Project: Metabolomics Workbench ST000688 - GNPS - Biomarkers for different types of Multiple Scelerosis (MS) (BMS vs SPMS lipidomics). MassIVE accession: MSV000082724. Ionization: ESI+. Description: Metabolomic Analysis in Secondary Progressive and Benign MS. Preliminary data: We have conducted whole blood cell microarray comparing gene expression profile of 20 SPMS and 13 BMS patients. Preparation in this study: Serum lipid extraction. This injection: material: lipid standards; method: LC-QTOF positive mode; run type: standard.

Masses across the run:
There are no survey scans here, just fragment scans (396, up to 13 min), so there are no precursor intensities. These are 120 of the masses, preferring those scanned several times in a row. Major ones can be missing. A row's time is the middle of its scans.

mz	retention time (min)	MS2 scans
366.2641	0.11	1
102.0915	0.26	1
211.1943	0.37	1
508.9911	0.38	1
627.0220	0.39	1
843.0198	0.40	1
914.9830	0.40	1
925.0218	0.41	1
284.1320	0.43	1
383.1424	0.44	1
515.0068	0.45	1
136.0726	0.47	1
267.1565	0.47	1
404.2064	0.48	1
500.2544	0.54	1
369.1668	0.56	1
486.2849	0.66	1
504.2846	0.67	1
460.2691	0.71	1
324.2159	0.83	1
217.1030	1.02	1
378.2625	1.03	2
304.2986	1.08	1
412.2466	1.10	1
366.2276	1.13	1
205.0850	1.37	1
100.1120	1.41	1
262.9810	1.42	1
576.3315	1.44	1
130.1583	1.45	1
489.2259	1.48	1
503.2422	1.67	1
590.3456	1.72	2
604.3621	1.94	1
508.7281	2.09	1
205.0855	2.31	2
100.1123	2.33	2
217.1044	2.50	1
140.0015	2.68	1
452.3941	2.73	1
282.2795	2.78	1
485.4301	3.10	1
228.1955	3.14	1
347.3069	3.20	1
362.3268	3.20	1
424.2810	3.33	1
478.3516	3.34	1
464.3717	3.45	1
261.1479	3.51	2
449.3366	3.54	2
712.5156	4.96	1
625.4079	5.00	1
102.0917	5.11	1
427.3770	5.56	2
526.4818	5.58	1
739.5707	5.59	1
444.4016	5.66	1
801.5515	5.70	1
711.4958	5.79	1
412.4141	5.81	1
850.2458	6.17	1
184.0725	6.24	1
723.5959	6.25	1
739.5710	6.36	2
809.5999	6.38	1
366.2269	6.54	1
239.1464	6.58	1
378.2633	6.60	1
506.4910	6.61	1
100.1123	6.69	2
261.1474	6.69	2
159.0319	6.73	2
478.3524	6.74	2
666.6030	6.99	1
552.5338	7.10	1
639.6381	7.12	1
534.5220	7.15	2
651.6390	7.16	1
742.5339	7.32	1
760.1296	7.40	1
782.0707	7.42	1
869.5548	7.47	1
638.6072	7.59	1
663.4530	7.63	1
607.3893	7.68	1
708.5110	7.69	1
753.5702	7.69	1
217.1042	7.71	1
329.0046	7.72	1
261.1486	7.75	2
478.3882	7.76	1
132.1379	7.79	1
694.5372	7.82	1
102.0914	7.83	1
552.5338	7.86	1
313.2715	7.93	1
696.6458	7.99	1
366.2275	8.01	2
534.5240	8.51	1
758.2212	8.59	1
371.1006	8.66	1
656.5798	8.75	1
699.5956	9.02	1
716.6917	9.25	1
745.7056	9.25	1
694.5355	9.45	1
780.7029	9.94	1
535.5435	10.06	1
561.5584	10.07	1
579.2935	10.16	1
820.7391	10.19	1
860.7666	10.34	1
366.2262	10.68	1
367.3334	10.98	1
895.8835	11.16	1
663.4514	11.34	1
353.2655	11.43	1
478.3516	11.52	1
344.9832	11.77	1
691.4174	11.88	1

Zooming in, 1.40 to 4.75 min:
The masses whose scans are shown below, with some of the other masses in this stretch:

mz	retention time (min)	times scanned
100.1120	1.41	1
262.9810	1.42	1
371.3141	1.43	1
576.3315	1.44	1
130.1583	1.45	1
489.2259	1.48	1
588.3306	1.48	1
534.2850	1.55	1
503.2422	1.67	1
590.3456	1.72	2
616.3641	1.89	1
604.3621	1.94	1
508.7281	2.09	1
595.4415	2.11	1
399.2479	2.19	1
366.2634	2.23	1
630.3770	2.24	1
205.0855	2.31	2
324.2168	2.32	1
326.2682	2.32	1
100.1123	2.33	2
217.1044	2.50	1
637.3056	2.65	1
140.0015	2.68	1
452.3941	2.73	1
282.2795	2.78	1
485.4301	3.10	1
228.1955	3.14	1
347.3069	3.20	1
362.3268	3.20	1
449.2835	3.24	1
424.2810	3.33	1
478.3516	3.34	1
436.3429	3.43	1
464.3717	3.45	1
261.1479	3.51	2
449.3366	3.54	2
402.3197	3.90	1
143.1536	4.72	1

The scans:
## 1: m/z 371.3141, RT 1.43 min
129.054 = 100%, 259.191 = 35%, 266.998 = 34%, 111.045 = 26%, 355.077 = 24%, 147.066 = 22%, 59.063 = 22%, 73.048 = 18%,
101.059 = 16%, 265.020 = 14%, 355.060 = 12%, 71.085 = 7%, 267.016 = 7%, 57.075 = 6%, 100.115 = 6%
Composition C22H43O4+; not identified further. This scan alone may not settle the call.
Peak formulas, by exact mass: m/z 71.085 C5H11+ | m/z 101.059 C5H9O2+ | m/z 111.045 C6H7O2+ | m/z 129.054 C6H9O3+ | m/z 147.066 C6H11O4+ | m/z 259.191 C14H27O4+ (loss of C8H16)

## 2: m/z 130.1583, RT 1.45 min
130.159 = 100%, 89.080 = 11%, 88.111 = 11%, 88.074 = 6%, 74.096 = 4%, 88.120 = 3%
Composition C8H20N+; not identified further.

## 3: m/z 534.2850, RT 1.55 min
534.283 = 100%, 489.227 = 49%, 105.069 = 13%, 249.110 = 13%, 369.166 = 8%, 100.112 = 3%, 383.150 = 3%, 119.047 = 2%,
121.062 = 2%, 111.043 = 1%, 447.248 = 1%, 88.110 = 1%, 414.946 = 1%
Precursor loses C2H7N to 489.227. By mass alone: 100.112 C6H14N+. Tentative formulas, best first: C27H45NNaO6S+, score 0.10. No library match.

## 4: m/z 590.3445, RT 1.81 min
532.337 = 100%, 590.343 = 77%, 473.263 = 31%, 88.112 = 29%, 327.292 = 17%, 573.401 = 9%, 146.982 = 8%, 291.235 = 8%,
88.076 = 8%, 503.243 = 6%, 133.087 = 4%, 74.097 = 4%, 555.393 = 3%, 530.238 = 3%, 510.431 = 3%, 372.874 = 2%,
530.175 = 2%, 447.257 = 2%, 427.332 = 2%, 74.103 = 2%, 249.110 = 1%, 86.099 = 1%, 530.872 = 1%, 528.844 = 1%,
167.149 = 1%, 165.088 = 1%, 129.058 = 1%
Best ion formula, uncertain: C27H54NNaO9P+. This ion alone may not settle the call.
Peak formulas, by exact mass: m/z 88.076 C4H10NO+ | m/z 88.112 C5H14N+ | m/z 133.087 C6H13O3+ | m/z 146.982 C2H5NaO4P+ | m/z 590.343 C27H54NNaO9P+ precursor

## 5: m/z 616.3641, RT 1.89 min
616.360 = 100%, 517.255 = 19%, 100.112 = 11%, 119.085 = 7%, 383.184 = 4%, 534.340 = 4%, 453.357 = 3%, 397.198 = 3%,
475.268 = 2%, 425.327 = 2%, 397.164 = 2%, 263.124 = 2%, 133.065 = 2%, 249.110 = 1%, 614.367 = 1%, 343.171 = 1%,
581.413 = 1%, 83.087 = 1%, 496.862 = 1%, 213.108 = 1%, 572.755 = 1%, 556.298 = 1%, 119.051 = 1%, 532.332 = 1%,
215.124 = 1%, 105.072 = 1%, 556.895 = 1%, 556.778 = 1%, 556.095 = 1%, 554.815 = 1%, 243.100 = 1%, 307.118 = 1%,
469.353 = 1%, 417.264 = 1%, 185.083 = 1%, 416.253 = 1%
By mass alone: 100.112 C6H14N+. Tentative formulas, best first: C38H50NO6+, score 0.13. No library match.

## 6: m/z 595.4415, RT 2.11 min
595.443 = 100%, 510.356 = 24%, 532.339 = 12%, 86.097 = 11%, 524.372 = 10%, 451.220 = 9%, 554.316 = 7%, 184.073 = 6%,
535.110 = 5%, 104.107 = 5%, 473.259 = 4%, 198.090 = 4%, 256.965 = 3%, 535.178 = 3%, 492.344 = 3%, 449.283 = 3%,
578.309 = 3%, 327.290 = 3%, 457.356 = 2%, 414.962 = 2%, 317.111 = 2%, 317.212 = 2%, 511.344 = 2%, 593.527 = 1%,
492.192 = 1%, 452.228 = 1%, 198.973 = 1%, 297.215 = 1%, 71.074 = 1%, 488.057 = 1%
A weak lead: LPC 22:1 or its isomer PC O-22:1, C30H60NO7P, [M+NH4]+.
Peak formulas, by exact mass: m/z 86.097 C5H12N+ | m/z 104.107 C5H14NO+ | m/z 184.073 C5H15NO4P+ | m/z 492.344 C25H51NO6P+ (loss of C5H13NO) | m/z 510.356 C25H53NO7P+ (loss of C5H11N) | m/z 524.372 C26H55NO7P+ (loss of C4H9N) | m/z 595.443 C30H64N2O7P+ precursor

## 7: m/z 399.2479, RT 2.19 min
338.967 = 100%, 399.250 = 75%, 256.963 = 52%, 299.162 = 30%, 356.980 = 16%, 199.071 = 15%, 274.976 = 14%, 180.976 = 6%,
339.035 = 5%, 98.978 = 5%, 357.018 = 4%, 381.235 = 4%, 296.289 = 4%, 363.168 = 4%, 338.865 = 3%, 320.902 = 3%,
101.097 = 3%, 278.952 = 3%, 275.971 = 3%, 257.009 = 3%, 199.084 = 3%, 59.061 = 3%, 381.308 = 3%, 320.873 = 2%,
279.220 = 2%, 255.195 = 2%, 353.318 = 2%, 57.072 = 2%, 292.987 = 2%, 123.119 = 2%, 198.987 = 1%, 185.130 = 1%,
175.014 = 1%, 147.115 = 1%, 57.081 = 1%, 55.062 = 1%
Best ion formula, uncertain: C18H40O7P+.

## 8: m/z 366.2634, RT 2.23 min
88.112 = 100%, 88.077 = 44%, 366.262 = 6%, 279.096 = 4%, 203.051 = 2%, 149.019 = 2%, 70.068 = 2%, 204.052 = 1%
Best ion formula, uncertain: C21H36NO4+.
Peak formulas, by exact mass: m/z 88.077 C4H10NO+ | m/z 88.112 C5H14N+ | m/z 366.262 C21H36NO4+ precursor

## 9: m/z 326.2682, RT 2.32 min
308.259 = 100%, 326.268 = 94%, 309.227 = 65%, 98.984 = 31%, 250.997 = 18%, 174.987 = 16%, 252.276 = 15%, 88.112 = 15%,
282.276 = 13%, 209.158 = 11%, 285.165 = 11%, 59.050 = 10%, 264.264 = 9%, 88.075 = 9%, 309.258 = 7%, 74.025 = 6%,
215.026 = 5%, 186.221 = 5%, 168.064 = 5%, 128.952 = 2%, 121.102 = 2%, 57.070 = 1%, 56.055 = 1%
Best ion formula, uncertain: C19H36NO3+.

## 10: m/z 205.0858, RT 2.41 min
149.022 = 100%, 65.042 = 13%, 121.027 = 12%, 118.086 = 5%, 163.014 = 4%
Likely Monobutyl phthalate, CCCCOC(=O)c1ccccc1C(=O)O or a close isomer (C12H14O4, [M+H-H2O]+). Likely class: Benzene and substituted derivatives.
Peak formulas, by exact mass: m/z 121.027 C7H5O2+ (loss of C5H8O) | m/z 149.022 C8H5O3+ (loss of C4H8)
Ranked candidates for C12H14O4 [M+H-H2O]+: Monobutyl phthalate, CCCCOC(=O)c1ccccc1C(=O)O: 0.43 | none of these: 0.57

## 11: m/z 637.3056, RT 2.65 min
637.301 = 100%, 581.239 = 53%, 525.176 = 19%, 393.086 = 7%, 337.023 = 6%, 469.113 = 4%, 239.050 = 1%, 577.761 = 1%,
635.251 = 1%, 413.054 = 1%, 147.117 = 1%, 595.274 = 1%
Best ion formula, uncertain: C33H51O8P2+. This ion alone may not settle the call.
Peak formulas, by exact mass: m/z 393.086 C15H23O8P2+ | m/z 525.176 C25H35O8P2+ (loss of C8H16) | m/z 581.239 C29H43O8P2+ (loss of C4H8) | m/z 637.301 C33H51O8P2+ precursor

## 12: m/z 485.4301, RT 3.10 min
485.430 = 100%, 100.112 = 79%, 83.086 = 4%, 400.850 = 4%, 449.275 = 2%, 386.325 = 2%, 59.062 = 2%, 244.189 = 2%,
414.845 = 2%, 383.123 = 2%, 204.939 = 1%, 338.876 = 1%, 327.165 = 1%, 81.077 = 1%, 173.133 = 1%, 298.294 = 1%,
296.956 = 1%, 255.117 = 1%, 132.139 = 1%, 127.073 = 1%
Tentative formulas, best first: C28H57N2O4+, score 0.51. If right, neutral C28H56N2O4, [M+H]+. Under C28H57N2O4+: peaks explained: 100.112 C6H14N+, 83.086 C6H11+. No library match.

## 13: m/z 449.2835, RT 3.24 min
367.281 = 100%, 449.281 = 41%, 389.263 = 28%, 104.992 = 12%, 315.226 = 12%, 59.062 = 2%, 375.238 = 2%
Precursor loses C2H4O2 to 389.263. Tentative formulas, best first: C21H41N2O8+, score 0.19. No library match.

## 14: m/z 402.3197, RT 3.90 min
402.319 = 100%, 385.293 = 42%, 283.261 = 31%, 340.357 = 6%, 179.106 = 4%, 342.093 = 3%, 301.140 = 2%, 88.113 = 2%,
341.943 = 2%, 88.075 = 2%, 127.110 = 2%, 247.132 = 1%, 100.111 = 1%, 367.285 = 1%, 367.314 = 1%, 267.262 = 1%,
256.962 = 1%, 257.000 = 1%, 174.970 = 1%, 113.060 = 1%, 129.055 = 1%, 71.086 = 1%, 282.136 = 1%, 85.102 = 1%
Best ion formula, uncertain: C22H44NO5+.
Peak formulas, by exact mass: m/z 88.075 C4H10NO+ | m/z 88.113 C5H14N+ | m/z 179.106 C11H15O2+ | m/z 283.261 C18H35O2+ (loss of C4H9NO3) | m/z 385.293 C22H41O5+ (loss of NH3) | m/z 402.319 C22H44NO5+ precursor

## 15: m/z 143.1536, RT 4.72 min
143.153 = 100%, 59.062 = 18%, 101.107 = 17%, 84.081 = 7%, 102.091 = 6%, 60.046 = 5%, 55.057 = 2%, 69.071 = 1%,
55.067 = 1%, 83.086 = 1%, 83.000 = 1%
Ion C8H19N2+, likely [M+H]+ of C8H18N2; structure open.

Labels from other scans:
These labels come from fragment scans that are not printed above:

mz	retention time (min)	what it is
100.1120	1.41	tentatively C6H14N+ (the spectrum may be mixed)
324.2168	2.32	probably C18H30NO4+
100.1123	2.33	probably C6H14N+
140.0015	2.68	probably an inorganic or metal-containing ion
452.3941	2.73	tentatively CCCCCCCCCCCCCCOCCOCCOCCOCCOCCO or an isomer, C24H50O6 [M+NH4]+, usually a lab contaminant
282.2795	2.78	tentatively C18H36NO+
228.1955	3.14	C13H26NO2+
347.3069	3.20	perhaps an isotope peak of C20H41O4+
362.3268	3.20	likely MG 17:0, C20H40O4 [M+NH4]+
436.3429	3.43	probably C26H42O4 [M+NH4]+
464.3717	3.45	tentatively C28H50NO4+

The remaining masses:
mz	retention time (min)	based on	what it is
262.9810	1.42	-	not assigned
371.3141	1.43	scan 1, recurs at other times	probably C22H43O4+ (perhaps background, or a peak's tail)
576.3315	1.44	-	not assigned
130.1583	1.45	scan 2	probably C8H20N+
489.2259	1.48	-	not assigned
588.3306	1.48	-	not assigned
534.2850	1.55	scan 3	not assigned
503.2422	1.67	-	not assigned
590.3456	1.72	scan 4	tentatively C27H54NNaO9P+
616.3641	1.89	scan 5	not assigned
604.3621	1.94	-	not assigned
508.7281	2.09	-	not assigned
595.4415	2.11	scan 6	tentatively LPC 22:1 or its isomer PC O-22:1, C30H60NO7P [M+NH4]+
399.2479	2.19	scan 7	tentatively C18H40O7P+
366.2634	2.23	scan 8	tentatively C21H36NO4+
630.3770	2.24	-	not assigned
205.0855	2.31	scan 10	likely Monobutyl phthalate or an isomer, C12H14O4 [M+H-H2O]+, usually a lab contaminant
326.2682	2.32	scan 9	tentatively C19H36NO3+
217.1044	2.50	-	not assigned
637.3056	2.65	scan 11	tentatively C33H51O8P2+
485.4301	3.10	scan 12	not assigned
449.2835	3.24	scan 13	not assigned
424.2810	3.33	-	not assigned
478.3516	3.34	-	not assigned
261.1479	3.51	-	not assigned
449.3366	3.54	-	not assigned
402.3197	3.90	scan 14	tentatively C22H44NO5+
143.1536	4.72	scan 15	probably C8H18N2 [M+H]+